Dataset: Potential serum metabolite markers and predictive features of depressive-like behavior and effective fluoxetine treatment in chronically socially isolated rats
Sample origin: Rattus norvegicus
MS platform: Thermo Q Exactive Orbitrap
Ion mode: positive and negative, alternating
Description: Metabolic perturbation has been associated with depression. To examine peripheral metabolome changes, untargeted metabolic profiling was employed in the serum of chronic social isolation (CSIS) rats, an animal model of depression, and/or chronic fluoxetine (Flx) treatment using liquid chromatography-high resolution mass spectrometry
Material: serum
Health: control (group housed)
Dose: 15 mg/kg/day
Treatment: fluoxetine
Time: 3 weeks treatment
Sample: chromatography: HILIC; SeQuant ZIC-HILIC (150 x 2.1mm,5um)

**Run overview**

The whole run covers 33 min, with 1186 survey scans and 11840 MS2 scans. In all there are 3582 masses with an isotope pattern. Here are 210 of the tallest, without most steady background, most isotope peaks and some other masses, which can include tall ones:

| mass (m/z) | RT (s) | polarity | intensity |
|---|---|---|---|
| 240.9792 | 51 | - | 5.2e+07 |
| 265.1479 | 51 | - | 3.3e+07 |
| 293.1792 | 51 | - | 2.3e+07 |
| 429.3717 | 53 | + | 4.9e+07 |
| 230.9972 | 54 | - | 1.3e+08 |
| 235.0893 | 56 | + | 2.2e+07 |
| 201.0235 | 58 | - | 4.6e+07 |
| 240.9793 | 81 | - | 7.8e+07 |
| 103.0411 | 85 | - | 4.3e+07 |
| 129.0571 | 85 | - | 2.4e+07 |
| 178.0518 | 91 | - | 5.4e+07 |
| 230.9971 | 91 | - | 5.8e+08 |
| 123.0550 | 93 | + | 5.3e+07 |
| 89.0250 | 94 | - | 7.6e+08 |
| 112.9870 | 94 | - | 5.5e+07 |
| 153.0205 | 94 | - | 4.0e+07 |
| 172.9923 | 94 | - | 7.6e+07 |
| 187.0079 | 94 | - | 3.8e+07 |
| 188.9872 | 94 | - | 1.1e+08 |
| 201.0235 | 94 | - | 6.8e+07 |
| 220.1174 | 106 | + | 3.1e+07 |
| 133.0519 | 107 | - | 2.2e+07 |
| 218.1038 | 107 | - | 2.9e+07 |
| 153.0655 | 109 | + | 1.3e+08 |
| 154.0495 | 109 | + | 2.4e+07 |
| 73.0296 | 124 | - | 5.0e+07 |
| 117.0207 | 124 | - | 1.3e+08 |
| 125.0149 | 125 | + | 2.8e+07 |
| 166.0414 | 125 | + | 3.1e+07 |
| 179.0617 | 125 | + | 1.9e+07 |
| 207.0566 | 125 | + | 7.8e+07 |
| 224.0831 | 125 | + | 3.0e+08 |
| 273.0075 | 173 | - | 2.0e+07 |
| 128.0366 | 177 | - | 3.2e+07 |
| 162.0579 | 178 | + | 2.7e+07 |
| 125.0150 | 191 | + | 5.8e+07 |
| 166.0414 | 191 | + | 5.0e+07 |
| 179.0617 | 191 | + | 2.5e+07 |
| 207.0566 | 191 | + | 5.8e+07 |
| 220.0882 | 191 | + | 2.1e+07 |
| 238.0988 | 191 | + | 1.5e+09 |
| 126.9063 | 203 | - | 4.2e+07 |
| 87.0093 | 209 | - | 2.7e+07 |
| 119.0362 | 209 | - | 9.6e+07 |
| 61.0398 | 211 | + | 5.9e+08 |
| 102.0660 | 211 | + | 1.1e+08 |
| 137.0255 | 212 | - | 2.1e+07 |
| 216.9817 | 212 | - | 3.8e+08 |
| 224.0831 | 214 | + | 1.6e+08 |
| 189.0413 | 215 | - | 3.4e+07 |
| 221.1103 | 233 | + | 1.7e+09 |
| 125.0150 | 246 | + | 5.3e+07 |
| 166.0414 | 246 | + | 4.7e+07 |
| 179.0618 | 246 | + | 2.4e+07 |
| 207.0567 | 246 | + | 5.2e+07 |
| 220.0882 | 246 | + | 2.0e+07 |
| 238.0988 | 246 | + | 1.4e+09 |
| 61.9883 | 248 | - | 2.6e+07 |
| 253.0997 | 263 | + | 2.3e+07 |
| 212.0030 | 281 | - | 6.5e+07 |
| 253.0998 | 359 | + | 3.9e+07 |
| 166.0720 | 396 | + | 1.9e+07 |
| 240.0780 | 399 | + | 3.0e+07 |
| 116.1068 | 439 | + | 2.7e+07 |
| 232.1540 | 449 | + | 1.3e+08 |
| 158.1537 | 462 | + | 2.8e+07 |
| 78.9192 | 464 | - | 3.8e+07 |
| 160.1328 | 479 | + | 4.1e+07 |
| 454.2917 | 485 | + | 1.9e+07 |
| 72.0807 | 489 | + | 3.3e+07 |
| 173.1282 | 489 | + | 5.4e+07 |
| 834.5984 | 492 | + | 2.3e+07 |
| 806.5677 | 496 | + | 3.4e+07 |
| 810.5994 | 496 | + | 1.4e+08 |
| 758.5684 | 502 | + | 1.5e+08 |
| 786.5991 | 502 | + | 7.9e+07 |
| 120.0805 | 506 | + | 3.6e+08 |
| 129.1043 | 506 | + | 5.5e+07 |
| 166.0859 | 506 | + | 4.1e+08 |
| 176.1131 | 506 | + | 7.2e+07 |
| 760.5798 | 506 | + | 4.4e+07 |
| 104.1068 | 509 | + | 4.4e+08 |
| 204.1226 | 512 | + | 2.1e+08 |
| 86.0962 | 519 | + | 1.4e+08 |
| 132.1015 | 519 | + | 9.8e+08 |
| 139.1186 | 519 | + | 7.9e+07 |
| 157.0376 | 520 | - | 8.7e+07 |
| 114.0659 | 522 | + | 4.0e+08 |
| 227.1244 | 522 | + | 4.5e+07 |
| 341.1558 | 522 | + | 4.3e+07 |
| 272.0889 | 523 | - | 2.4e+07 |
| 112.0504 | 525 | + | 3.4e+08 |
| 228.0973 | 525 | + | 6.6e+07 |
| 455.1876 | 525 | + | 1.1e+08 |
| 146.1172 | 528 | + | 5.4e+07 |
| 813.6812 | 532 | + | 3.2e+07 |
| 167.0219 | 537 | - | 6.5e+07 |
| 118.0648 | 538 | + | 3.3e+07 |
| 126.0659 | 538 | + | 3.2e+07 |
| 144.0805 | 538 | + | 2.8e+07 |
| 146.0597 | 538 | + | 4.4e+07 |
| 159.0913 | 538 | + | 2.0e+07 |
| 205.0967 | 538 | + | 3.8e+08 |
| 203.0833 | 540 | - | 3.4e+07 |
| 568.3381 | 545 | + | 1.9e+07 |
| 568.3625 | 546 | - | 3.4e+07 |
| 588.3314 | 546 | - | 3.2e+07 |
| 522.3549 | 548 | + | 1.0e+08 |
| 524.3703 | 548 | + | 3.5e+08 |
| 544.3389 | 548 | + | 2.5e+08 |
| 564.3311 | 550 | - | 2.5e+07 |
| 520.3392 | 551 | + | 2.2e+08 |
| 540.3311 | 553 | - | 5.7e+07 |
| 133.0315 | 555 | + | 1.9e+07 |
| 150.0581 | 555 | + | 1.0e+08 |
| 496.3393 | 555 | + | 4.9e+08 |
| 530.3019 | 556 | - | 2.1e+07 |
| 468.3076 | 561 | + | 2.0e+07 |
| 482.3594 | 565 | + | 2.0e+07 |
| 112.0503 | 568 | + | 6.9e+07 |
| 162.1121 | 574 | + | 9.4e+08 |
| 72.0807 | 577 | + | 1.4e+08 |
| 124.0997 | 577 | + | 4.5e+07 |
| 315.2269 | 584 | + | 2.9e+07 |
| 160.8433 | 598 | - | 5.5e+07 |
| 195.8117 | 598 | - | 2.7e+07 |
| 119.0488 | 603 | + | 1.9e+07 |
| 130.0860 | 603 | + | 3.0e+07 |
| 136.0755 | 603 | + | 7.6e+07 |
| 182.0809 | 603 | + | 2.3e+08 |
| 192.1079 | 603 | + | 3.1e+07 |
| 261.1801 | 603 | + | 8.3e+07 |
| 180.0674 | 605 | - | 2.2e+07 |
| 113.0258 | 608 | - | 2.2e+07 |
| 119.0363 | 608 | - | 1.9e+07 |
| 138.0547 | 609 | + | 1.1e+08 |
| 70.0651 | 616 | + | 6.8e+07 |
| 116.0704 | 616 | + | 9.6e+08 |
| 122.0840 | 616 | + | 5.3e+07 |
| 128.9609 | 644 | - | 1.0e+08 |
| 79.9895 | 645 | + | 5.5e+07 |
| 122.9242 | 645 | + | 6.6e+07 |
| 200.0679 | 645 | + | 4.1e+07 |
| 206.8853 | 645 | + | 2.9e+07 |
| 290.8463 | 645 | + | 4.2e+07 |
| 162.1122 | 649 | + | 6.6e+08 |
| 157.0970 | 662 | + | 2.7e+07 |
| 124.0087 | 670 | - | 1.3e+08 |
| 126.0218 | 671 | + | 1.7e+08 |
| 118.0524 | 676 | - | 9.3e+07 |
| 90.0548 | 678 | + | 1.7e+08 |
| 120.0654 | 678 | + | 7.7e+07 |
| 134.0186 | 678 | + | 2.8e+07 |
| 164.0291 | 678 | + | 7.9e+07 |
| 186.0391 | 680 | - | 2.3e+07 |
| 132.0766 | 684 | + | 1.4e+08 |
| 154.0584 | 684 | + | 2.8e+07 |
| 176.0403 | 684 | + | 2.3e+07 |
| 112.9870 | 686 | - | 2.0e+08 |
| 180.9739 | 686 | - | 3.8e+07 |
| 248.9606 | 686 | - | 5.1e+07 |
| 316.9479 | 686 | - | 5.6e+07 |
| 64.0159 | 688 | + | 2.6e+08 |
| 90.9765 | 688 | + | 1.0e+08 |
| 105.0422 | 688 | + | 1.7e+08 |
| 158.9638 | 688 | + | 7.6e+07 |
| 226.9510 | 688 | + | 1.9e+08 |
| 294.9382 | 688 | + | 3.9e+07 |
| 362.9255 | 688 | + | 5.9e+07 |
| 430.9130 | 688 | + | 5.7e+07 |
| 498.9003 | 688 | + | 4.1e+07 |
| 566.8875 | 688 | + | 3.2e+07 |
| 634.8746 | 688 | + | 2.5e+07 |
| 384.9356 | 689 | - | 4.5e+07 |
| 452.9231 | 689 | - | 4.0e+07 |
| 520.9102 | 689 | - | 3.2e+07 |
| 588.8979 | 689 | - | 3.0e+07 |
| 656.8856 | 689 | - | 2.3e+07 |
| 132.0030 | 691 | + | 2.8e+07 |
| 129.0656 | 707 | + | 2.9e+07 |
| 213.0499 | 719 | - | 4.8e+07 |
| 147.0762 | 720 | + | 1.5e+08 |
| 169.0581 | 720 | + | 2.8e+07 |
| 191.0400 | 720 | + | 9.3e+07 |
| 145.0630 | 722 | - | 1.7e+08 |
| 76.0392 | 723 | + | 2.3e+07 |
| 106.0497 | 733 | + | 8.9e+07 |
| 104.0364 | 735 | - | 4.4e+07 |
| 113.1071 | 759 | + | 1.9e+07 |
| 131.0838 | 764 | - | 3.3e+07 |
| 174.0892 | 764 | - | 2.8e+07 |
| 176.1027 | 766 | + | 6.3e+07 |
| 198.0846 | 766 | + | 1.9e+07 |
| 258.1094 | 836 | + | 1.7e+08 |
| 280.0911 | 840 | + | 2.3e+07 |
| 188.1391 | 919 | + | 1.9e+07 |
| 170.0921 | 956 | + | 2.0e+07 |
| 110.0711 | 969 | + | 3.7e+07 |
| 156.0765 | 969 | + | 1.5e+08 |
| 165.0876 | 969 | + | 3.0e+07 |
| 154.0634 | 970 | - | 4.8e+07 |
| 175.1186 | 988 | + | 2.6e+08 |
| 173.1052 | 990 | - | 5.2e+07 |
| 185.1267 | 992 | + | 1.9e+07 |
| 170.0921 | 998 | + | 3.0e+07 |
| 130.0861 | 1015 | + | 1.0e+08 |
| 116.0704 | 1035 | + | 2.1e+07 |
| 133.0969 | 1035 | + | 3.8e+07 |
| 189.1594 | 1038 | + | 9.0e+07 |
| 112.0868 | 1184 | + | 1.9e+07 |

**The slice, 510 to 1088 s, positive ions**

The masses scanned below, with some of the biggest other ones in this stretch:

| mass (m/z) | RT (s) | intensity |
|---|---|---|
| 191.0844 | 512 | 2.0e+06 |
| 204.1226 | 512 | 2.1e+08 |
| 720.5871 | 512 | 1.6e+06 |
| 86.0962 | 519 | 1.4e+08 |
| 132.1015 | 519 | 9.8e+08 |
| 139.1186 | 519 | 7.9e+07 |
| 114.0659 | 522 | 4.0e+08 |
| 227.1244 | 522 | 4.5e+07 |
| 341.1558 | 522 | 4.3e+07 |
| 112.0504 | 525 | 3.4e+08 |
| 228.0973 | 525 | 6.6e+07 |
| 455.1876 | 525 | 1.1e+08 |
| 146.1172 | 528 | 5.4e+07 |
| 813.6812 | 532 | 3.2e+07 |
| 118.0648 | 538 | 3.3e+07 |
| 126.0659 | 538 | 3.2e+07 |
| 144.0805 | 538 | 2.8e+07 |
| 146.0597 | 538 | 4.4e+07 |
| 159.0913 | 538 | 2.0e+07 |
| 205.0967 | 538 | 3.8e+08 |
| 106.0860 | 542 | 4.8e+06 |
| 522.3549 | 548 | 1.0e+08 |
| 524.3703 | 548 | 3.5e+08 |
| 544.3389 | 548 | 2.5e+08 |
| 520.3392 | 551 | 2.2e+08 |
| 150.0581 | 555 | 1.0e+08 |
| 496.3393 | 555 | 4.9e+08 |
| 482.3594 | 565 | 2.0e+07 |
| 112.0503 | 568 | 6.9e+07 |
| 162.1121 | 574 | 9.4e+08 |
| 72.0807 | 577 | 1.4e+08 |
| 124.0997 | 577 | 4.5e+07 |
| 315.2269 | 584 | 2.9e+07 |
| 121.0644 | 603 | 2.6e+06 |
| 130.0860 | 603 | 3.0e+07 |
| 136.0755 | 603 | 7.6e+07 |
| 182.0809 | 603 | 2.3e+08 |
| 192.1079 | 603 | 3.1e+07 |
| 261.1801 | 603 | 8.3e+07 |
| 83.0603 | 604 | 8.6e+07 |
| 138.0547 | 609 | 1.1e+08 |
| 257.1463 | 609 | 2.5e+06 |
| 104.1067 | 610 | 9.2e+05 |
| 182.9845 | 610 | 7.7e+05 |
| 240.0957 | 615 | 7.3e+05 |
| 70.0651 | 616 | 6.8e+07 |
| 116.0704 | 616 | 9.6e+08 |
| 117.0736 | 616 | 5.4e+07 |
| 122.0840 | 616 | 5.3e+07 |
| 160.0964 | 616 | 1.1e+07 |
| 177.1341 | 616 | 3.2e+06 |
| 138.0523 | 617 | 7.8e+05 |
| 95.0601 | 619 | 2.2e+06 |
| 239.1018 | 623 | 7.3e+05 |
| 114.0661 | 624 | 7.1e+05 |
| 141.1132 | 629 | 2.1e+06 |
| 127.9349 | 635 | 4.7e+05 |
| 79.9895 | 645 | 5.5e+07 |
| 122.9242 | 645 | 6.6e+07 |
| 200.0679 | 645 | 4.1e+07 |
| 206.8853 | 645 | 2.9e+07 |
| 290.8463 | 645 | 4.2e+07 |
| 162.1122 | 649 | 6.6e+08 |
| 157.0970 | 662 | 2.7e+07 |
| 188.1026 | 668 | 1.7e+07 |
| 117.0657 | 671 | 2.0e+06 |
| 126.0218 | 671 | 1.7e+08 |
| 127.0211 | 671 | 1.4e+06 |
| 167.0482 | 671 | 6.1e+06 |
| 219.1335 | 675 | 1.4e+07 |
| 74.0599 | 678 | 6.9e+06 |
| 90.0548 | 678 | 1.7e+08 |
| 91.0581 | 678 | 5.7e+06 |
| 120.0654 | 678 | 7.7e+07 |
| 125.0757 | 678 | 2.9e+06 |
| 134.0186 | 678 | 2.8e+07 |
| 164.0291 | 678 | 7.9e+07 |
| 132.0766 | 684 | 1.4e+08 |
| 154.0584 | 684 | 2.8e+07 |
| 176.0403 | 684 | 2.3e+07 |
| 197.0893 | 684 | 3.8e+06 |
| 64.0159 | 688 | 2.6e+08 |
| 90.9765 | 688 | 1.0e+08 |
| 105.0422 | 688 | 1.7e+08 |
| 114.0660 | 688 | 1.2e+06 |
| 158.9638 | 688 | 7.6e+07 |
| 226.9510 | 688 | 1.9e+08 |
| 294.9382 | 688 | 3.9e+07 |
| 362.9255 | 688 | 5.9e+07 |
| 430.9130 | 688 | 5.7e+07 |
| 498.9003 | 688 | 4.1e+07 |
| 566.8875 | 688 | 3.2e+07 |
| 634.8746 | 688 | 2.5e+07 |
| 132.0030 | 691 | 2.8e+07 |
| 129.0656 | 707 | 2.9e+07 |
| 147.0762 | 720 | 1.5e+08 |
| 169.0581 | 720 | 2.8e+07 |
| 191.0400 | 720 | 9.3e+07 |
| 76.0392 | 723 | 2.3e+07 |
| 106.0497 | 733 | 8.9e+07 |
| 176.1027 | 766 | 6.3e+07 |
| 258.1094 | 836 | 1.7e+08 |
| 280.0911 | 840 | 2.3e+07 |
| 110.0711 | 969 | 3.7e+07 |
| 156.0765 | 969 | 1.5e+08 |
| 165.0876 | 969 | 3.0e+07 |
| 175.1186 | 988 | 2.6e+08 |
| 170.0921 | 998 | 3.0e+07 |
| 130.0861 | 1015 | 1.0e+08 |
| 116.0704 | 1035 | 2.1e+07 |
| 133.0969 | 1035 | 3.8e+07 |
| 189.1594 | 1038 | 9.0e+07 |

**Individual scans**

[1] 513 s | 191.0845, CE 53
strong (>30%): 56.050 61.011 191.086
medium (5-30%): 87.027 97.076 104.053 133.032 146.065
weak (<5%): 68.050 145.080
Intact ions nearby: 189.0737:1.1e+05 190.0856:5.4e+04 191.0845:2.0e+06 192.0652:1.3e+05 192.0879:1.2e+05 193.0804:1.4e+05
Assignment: C7H15N2O2S+; most likely C7H14N2O2S as [M+H]+. No structure assigned. Class: Carboxylic acids and derivatives.
Peak formulas, by exact mass:
  m/z 56.050 C3H6N+
  m/z 61.011 C2H5S+
  m/z 68.050 C4H6N+
  m/z 87.027 C4H7S+
  m/z 97.076 C5H9N2+ (C2H6O2S lost)
  m/z 104.053 C4H10NS+ (C3H5NO2 lost)
  m/z 133.032 C5H9O2S+ (C2H6N2 lost)
  m/z 145.080 C6H13N2S+ (CH2O2 lost)
  m/z 146.065 C6H12NOS+ (CH3NO lost)
  m/z 191.086 precursor
Possible structures for C7H14N2O2S [M+H]+ (probability):
  2-(1-aminoethylideneamino)-4-methylsulfanylbutanoic acid, CSCCC(N=C(C)N)C(=O)O, p=0.38
  none of these, p=0.62

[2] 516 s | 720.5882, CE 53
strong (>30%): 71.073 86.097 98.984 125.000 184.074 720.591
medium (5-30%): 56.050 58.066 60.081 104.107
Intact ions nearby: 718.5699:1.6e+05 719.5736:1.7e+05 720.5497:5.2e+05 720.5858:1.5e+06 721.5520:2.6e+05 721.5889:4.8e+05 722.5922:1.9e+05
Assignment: [M+H]+ of PC O-32:0, C40H82NO7P (rule-based lipid annotation). Only the total of carbons and double bonds is known.
Peak formulas, by exact mass:
  m/z 56.050 C3H6N+
  m/z 58.066 C3H8N+
  m/z 60.081 C3H10N+
  m/z 86.097 C5H12N+
  m/z 98.984 H4O4P+
  m/z 104.107 C5H14NO+
  m/z 125.000 C2H6O4P+
  m/z 184.074 C5H15NO4P+
  m/z 720.591 precursor

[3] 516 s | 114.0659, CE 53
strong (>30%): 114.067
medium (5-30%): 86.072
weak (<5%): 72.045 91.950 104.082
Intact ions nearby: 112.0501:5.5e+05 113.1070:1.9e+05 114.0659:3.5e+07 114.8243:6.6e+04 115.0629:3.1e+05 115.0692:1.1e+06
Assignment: Ion formula C4H8N3O+; adduct and structure open. Possibly formed in the source.
Peak formulas, by exact mass:
  m/z 72.045 C3H6NO+ (CH2N2 lost)
  m/z 86.072 C3H8N3+ (CO lost)
  m/z 114.067 precursor

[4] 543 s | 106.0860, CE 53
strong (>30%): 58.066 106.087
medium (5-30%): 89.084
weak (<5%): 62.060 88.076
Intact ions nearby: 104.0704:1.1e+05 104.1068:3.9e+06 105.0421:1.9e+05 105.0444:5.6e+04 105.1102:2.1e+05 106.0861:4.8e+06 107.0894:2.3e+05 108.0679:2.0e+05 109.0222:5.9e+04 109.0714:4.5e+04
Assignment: C4H12NO2+; most likely C4H11NO2 as [M+H]+. No structure assigned.
Peak formulas, by exact mass:
  m/z 58.066 C3H8N+ (CH4O2 lost)
  m/z 106.087 precursor
Possible structures for C4H11NO2 [M+H]+ (probability):
  2-hydroxy-N,N-dimethylethanamine oxide, C[N+](C)([O-])CCO, p=0.49
  none of these, p=0.51

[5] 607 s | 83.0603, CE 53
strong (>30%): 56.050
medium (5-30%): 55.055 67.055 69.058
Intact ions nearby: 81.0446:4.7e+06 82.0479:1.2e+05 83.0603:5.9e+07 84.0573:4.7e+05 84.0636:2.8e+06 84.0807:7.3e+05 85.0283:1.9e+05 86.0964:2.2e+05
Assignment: C4H7N2+; most likely C4H6N2 as [M+H]+. No structure assigned. This scan alone may not settle the call.
Peak formulas, by exact mass:
  m/z 56.050 C3H6N+ (HCN lost)
Possible structures for C4H6N2 [M+H]+ (probability):
  Fomepizole, Cc1cn[nH]c1, p=0.24
  4-methylimidazole, Cc1cnc[nH]1, p=0.04
  none of these, p=0.72

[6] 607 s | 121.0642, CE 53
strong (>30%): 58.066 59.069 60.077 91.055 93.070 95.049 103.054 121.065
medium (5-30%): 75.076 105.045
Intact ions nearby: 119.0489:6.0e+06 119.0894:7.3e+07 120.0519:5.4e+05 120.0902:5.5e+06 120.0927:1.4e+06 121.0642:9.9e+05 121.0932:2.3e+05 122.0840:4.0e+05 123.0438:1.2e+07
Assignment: Ion formula C8H9O+; adduct and structure open.

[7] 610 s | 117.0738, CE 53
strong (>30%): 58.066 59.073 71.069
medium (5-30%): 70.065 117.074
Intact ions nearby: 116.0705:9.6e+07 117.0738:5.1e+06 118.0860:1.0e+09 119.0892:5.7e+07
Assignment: [M+H]+ of C5H9NO2, probably Proline, O=C(O)C1CCCN1. The selected precursor is its M+1 isotope peak.

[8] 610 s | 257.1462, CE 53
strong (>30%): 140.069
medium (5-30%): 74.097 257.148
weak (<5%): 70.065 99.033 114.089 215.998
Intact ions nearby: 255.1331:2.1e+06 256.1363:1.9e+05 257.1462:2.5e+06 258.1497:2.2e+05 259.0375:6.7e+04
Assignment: Ion formula C10H22N2NaO4+; adduct and structure open.
Peak formulas, by exact mass:
  m/z 70.065 C4H8N+
  m/z 74.097 C4H12N+
  m/z 140.069 C5H11NNaO2+
  m/z 257.148 precursor

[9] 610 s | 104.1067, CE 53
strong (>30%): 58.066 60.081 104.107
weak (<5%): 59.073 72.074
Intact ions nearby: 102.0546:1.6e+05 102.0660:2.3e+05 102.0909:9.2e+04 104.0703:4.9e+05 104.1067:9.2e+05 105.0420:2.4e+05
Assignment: [M]+ of C5H14NO; a weak lead is Choline, C[N+](C)(C)CCO or something close to it.
Peak formulas, by exact mass:
  m/z 58.066 C3H8N+ (C2H6O lost)
  m/z 60.081 C3H10N+ (C2H4O lost)
  m/z 104.107 precursor
Possible structures for C5H14NO [M]+ (probability):
  Choline, C[N+](C)(C)CCO, p=0.46
  none of these, p=0.54

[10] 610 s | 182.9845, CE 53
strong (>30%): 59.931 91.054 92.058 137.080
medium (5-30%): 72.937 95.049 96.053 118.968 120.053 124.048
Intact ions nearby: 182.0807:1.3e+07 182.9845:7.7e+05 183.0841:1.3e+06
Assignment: Likely inorganic or metal-containing ion. This scan alone may not settle the call. The spectrum may be mixed.

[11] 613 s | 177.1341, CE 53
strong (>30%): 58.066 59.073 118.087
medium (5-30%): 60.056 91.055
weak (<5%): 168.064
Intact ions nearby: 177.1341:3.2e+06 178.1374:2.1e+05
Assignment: Tentative composition C6H17N4O2+.
Peak formulas, by exact mass:
  m/z 58.066 C3H8N+
  m/z 118.087 C5H12NO2+ (CH5N3 lost)

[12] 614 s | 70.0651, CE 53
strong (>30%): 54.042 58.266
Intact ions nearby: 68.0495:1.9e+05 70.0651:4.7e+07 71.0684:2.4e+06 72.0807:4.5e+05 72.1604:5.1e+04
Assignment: Ion formula C4H8N+; adduct and structure open. This scan alone may not settle the call.

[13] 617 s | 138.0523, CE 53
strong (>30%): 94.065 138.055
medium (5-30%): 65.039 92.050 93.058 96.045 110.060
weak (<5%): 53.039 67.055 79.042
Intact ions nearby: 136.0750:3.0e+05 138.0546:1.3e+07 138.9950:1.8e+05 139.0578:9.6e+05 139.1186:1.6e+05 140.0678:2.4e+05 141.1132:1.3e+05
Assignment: Formula: undetermined. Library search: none.

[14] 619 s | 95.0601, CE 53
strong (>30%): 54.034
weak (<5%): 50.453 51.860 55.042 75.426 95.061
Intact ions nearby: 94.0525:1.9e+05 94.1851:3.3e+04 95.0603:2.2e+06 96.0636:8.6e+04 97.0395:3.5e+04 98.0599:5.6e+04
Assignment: Ion formula C5H7N2+; adduct and structure open.
Peak formulas, by exact mass:
  m/z 54.034 C3H4N+ (C2H3N lost)
  m/z 95.061 precursor

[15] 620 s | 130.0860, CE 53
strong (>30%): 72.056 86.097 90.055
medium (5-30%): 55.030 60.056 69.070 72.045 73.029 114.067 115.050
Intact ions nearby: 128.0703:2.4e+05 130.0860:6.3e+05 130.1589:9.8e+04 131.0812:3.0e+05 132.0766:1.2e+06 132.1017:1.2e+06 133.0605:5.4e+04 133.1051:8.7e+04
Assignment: C6H12NO2+; most likely C6H11NO2 as [M+H]+. No structure assigned.
Peak formulas, by exact mass:
  m/z 69.070 C5H9+ (CH3NO2 lost)
  m/z 72.045 C3H6NO+ (C3H6O lost)
  m/z 73.029 C3H5O2+ (C3H7N lost)
  m/z 86.097 C5H12N+ (CO2 lost)
  m/z 90.055 C3H8NO2+ (C3H4 lost)

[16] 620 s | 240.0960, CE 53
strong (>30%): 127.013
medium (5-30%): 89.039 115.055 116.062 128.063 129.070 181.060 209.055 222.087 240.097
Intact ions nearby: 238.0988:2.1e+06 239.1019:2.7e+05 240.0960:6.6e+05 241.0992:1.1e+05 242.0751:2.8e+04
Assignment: Ion formula C13H17ClNO+; adduct and structure open. The selected precursor is its M+2 isotope peak.

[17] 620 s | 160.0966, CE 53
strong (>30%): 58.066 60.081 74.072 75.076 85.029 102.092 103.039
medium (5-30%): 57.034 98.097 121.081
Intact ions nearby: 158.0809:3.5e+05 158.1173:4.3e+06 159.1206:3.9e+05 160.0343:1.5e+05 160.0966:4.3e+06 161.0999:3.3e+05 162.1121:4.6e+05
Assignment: C7H14NO3+; most likely C7H13NO3 as [M+H]+. No structure assigned.
Peak formulas, by exact mass:
  m/z 57.034 C3H5O+
  m/z 58.066 C3H8N+
  m/z 60.081 C3H10N+
  m/z 85.029 C4H5O2+ (C3H9NO lost)
  m/z 98.097 C6H12N+ (CH2O3 lost)
  m/z 102.092 C5H12NO+ (C2H2O2 lost)
  m/z 103.039 C4H7O3+ (C3H7N lost)
Possible structures for C7H13NO3 [M+H]+ (probability):
  3-Dehydrocarnitine, C[N+](C)(C)CC(=O)CC(=O)[O-], p=0.22
  none of these, p=0.78

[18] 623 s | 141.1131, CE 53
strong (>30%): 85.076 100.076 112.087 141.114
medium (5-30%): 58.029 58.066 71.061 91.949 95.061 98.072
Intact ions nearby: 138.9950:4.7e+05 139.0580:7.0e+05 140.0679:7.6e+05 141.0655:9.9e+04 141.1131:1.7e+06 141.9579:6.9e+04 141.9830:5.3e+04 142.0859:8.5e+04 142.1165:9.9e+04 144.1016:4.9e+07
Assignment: Ion formula C6H13N4+; adduct and structure open. Class: Diazinanes.
Peak formulas, by exact mass:
  m/z 58.066 C3H8N+ (C3H5N3 lost)
  m/z 71.061 C3H7N2+ (C3H6N2 lost)
  m/z 85.076 C4H9N2+ (C2H4N2 lost)
  m/z 95.061 C5H7N2+ (CH6N2 lost)
  m/z 98.072 C4H8N3+ (C2H5N lost)
  m/z 112.087 C5H10N3+ (CH3N lost)
  m/z 141.114 precursor

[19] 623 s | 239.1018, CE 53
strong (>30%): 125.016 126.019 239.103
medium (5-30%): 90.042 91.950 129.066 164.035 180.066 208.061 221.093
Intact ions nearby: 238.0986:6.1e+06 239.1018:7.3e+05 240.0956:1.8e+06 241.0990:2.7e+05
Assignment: Ion formula C13H17ClNO+; adduct and structure open. The selected precursor is its M+1 isotope peak.

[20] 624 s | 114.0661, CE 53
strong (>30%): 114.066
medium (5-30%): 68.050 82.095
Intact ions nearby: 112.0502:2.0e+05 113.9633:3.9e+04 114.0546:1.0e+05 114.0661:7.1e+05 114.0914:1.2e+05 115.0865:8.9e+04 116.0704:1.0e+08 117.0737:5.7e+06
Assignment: Ion formula C4H8N3O+; adduct and structure open. This scan alone may not settle the call.

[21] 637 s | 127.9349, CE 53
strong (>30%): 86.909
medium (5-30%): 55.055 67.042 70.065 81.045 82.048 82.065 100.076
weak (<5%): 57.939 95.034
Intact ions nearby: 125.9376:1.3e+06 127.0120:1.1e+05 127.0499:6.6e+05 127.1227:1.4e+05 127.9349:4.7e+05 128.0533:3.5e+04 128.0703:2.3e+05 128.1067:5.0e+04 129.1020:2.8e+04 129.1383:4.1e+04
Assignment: Formula: undetermined. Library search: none.

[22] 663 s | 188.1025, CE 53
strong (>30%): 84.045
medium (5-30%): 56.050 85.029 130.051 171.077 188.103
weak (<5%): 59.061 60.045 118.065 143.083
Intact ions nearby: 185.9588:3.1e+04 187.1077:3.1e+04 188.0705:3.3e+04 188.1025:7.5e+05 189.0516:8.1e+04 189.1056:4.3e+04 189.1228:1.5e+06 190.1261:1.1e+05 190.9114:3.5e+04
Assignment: C7H14N3O3+; most likely C7H13N3O3 as [M+H]+. No structure assigned. Class: Carboxylic acids and derivatives.
Peak formulas, by exact mass:
  m/z 56.050 C3H6N+
  m/z 60.045 C2H6NO+
  m/z 84.045 C4H6NO+
  m/z 85.029 C4H5O2+
  m/z 130.051 C5H8NO3+ (C2H6N2 lost)
  m/z 171.077 C7H11N2O3+ (NH3 lost)
  m/z 188.103 precursor
Possible structures for C7H13N3O3 [M+H]+ (probability):
  CC(=N)NC(=O)CCC(N)C(=O)O (in silico), p=0.16
  5-amino-2-(1-aminoethylideneamino)-5-oxopentanoic acid, CC(N)=NC(CCC(N)=O)C(=O)O, p=0.06
  N-acetyl-2-aminopentanediamide, CC(=O)NC(=O)C(N)CCC(N)=O, p=0.05
  CC(=O)NC(CCC(=N)N)C(=O)O (in silico), p=0.04
  none of these, p=0.69

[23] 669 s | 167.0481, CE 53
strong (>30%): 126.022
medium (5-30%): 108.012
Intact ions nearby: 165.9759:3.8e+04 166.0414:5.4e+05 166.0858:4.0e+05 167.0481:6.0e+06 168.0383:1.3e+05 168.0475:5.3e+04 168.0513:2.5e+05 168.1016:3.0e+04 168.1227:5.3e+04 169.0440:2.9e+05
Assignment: Ion formula C4H11N2O3S+; adduct and structure open.
Peak formulas, by exact mass:
  m/z 108.012 C2H6NO2S+ (C2H5NO lost)
  m/z 126.022 C2H8NO3S+ (C2H3N lost)

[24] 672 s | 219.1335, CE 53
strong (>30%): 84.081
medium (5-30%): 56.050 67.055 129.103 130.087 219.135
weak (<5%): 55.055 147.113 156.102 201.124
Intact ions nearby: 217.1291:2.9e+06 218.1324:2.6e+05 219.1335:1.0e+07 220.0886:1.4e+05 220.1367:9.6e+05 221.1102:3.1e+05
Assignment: C9H19N2O4+; most likely C9H18N2O4 as [M+H]+. No structure assigned.
Peak formulas, by exact mass:
  m/z 56.050 C3H6N+
  m/z 67.055 C5H7+
  m/z 84.081 C5H10N+
  m/z 129.103 C6H13N2O+ (C3H6O3 lost)
  m/z 130.087 C6H12NO2+ (C3H7NO2 lost)
  m/z 147.113 C6H15N2O2+ (C3H4O2 lost)
  m/z 219.135 precursor

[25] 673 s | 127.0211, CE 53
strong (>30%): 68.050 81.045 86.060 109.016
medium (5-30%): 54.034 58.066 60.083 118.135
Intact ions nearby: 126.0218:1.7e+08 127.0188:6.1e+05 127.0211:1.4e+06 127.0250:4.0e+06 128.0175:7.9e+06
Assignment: Formula: undetermined. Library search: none. The spectrum may be mixed.

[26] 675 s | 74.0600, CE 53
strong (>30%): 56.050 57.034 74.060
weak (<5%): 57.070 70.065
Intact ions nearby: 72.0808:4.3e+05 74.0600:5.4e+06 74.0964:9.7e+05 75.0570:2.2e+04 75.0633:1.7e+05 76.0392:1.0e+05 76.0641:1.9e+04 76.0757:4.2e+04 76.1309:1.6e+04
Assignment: C3H8NO+; most likely C3H7NO as [M+H]+. No structure assigned.
Peak formulas, by exact mass:
  m/z 56.050 C3H6N+ (H2O lost)
  m/z 57.034 C3H5O+ (NH3 lost)
  m/z 74.060 precursor
Possible structures for C3H7NO [M+H]+ (probability):
  Aminoacetone, CC(=O)CN, p=0.32
  none of these, p=0.68

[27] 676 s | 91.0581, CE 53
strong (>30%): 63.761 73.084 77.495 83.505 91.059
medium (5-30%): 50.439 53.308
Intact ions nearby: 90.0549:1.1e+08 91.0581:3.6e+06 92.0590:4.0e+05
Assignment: Tentative composition C3H8NO2+. The selected precursor is its M+1 isotope peak.

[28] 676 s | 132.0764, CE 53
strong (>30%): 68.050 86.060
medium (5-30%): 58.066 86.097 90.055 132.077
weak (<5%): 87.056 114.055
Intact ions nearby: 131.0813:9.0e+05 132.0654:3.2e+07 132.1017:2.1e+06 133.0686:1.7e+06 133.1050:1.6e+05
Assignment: Level 3: C4H9N3O2 | [M+H]+ | Creatine or isomer | CN(CC(=O)O)C(=N)N.
Peak formulas, by exact mass:
  m/z 58.066 C3H8N+ (CH2N2O2 lost)
  m/z 87.056 C3H7N2O+ (CH3NO lost)
  m/z 90.055 C3H8NO2+ (CH2N2 lost)
  m/z 132.077 precursor

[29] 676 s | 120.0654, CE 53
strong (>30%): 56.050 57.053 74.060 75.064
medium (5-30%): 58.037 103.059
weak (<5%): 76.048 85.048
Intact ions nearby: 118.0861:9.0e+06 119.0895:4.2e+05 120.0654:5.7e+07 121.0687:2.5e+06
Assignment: C4H10NO3+; most likely C4H9NO3 as [M+H]+. No structure assigned.

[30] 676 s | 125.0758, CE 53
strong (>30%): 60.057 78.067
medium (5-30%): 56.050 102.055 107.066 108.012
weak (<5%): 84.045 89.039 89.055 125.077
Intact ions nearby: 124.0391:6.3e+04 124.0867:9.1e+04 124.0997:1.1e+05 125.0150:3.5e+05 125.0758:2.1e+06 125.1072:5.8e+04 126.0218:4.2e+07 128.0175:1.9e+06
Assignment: Neutral losses: H2O to 107.066. Formula: undetermined. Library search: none.

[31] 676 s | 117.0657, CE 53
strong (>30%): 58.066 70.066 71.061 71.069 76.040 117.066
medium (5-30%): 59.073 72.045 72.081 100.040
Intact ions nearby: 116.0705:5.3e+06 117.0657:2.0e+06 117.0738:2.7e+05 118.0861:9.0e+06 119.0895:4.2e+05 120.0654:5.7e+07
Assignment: Neutral losses: NH3 to 100.040, CH3NO to 72.045, CH2O2 to 71.061. Formula: undetermined. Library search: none.

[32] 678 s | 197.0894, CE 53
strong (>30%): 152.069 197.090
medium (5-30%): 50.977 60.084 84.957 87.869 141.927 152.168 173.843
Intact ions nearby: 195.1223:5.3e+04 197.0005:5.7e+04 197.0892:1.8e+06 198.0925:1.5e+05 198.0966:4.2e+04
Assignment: Tentative composition C7H14N2NaO3+. This scan alone may not settle the call.

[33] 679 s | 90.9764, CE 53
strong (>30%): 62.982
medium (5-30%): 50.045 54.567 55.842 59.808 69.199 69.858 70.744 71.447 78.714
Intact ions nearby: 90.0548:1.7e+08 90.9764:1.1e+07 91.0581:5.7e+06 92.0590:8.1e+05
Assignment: Likely salt cluster ion.

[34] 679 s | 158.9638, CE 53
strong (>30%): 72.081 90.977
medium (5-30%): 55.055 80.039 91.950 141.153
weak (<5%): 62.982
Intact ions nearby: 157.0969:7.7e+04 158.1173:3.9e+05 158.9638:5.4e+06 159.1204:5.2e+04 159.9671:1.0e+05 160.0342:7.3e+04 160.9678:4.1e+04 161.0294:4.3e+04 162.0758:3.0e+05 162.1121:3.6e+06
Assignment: Formula: undetermined. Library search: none.

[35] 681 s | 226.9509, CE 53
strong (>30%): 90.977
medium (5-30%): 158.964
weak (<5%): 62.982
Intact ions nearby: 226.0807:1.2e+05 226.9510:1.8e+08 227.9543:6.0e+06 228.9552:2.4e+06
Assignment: Likely salt cluster ion.

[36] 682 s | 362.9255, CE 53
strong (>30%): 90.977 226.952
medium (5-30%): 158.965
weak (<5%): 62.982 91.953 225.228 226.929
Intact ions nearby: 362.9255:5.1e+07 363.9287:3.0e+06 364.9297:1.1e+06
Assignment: Likely salt cluster ion.

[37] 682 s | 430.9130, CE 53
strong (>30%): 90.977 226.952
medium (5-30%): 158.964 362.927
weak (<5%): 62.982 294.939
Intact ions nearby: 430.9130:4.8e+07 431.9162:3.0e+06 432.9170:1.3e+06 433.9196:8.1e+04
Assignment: Likely salt cluster ion.

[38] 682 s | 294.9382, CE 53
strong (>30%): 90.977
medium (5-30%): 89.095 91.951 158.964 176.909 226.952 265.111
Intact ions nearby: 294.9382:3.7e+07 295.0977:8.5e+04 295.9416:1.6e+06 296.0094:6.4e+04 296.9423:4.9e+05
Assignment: Likely salt cluster ion.

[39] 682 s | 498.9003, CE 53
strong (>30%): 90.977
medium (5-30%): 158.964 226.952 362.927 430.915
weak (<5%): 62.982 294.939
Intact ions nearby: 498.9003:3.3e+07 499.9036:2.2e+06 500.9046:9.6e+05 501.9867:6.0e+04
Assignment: Likely salt cluster ion.

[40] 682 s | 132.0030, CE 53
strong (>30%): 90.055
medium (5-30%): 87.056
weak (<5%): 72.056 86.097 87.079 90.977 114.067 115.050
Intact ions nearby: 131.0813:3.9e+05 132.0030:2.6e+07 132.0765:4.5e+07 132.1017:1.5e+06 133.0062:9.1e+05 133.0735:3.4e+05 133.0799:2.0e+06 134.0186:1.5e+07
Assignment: Formula: undetermined. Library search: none. The spectrum may be mixed.

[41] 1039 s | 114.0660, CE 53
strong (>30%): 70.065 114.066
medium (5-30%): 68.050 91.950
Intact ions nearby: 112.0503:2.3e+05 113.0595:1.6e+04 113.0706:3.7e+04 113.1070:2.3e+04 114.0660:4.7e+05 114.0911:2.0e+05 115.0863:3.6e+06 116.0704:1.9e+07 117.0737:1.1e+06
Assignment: C4H8N3O+; most likely C4H7N3O as [M+H]+. No structure assigned.

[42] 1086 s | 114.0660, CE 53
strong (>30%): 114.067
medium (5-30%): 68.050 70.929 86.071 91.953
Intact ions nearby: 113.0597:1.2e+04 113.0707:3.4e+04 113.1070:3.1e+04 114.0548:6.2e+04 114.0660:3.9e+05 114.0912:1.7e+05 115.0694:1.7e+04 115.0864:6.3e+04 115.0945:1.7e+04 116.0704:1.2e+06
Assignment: Ion formula C4H8N3O+; adduct and structure open.

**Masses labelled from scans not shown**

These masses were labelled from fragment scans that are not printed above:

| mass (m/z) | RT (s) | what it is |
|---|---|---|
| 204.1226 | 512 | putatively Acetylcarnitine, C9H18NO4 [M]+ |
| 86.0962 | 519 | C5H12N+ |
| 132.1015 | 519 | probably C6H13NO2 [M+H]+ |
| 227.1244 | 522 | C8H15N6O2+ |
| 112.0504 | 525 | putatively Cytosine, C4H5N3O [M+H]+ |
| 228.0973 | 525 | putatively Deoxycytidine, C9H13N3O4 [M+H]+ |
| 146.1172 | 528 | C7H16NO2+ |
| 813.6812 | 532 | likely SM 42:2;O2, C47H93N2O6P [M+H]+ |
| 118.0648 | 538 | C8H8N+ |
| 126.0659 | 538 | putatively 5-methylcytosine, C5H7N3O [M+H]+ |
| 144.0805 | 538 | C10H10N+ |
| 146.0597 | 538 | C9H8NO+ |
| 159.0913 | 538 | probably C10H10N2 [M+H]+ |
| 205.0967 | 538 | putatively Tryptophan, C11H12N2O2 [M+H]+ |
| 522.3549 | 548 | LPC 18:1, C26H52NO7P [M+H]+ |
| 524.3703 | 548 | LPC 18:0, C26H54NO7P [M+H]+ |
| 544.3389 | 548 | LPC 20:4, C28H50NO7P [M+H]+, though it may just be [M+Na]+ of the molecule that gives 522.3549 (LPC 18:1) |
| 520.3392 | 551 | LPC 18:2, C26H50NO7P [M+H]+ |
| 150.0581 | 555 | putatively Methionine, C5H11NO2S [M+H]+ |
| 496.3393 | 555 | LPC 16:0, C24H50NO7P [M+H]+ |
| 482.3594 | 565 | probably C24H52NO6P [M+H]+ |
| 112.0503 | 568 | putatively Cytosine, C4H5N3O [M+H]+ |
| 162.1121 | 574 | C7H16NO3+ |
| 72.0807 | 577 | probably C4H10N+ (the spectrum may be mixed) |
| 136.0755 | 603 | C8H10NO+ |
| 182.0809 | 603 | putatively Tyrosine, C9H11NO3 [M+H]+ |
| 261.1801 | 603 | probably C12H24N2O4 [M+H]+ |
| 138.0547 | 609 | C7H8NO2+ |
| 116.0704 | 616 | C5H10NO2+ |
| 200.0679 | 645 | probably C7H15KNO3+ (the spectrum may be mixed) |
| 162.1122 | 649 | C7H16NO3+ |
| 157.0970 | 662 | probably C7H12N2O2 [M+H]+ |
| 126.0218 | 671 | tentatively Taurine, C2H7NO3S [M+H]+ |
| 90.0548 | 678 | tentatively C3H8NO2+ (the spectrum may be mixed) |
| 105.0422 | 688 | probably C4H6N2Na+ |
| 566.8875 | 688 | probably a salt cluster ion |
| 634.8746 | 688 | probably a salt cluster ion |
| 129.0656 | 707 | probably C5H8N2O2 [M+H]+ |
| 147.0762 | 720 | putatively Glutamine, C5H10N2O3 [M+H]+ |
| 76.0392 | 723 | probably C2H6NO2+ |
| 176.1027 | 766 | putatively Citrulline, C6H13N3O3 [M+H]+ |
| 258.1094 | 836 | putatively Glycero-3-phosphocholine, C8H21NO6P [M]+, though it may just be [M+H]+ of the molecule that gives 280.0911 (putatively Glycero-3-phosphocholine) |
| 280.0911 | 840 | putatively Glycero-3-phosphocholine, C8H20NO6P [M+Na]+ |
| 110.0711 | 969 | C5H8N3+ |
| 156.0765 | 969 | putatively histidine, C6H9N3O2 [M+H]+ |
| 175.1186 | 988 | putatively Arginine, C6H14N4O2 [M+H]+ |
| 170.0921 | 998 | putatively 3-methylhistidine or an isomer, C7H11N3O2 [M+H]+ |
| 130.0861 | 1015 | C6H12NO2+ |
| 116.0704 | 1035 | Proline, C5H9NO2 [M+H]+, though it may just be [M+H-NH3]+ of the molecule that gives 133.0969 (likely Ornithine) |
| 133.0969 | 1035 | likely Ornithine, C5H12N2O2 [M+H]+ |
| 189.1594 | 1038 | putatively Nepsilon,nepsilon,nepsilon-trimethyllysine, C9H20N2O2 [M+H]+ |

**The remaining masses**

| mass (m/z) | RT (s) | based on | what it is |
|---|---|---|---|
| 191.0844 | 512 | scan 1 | probably C7H14N2O2S [M+H]+ |
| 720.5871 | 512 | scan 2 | PC O-32:0, C40H82NO7P [M+H]+ |
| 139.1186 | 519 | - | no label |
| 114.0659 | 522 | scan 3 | C4H8N3O+ |
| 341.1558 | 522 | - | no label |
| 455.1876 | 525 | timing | probably [2M+H]+ of the molecule that gives 228.0973 (putatively Deoxycytidine) |
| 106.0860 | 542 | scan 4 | probably C4H11NO2 [M+H]+ |
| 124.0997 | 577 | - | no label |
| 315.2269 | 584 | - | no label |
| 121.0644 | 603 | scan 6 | probably C8H9O+ |
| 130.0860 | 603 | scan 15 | probably C6H11NO2 [M+H]+ |
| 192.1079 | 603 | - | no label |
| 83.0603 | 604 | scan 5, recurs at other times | probably C4H6N2 [M+H]+ (perhaps background, or a peak's tail) |
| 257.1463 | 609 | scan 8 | C10H22N2NaO4+ |
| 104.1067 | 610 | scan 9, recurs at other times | tentatively Choline or an isomer, C5H14NO [M]+ (perhaps background, or a peak's tail) |
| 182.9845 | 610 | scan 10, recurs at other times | probably an inorganic or metal-containing ion (perhaps background, or a peak's tail) |
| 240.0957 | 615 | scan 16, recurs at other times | perhaps an isotope peak of C13H17ClNO+ (perhaps background, or a peak's tail) |
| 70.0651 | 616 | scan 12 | probably C4H8N+ |
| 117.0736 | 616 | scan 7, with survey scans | probably an isotope peak of 116.0704 |
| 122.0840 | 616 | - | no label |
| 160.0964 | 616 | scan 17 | probably C7H13NO3 [M+H]+ |
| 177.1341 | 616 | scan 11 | tentatively C6H17N4O2+ |
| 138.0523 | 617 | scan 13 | no label |
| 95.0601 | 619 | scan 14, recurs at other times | C5H7N2+ (perhaps background, or a peak's tail) |
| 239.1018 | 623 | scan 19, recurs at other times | perhaps an isotope peak of C13H17ClNO+ (perhaps background, or a peak's tail) |
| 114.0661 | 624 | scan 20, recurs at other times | probably C4H8N3O+ (perhaps background, or a peak's tail) |
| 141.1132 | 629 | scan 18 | C6H13N4+ |
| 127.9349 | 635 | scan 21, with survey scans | probably an isotope peak of 125.9375 |
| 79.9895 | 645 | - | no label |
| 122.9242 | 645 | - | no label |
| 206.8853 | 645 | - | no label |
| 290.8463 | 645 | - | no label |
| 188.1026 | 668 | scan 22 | probably C7H13N3O3 [M+H]+ |
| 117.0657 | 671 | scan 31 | no label |
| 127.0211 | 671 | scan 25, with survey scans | probably an isotope peak of 126.0218 |
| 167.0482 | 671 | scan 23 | C4H11N2O3S+ |
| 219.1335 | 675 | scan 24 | probably C9H18N2O4 [M+H]+ |
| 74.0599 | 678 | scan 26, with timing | C3H8NO+, probably an in-source fragment of the molecule that gives 120.0654 (C4H9NO3) |
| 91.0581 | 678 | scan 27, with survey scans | probably an isotope peak of 90.0548 |
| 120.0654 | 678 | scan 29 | probably C4H9NO3 [M+H]+ |
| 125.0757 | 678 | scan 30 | no label |
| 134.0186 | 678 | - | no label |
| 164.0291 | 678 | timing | probably [M+2Na-H]+ of the molecule that gives 120.0654 (C4H9NO3) |
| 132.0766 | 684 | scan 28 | tentatively Creatine or an isomer, C4H9N3O2 [M+H]+ |
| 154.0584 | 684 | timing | probably [M+Na]+ of the molecule that gives 132.0766 (tentatively Creatine or an isomer) |
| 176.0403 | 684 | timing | probably [M+2Na-H]+ of the molecule that gives 132.0766 (tentatively Creatine or an isomer) |
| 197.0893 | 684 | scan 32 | tentatively C7H14N2NaO3+ |
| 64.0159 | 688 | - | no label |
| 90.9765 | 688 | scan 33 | probably a salt cluster ion |
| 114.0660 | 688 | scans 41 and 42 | probably C4H7N3O [M+H]+ |
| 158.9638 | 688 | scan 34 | no label |
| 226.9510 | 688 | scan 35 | probably a salt cluster ion |
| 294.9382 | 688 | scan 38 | probably a salt cluster ion |
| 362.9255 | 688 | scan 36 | probably a salt cluster ion |
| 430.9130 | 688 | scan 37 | probably a salt cluster ion |
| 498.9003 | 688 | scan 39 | probably a salt cluster ion |
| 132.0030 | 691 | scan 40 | no label |
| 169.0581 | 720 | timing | probably [M+Na]+ of the molecule that gives 147.0762 (putatively Glutamine) |
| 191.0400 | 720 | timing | probably [M+2Na-H]+ of the molecule that gives 147.0762 (putatively Glutamine) |
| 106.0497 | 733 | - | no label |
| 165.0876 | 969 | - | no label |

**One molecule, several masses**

- At 525 s, 2 masses probably come from one molecule, putatively Deoxycytidine (C9H13N3O4): 228.0973 [M+H]+ and 455.1876 [2M+H]+.
- At 678 s, 3 masses probably come from one molecule, C4H9NO3: 120.0654 [M+H]+, 164.0291 [M+2Na-H]+ and 74.0599 fragment.
- At 684 s, 3 masses probably come from one molecule, tentatively Creatine or an isomer (C4H9N3O2): 132.0766 [M+H]+, 154.0584 [M+Na]+ and 176.0403 [M+2Na-H]+.
- At 720 s, 3 masses probably come from one molecule, putatively Glutamine (C5H10N2O3): 147.0762 [M+H]+, 169.0581 [M+Na]+ and 191.0400 [M+2Na-H]+.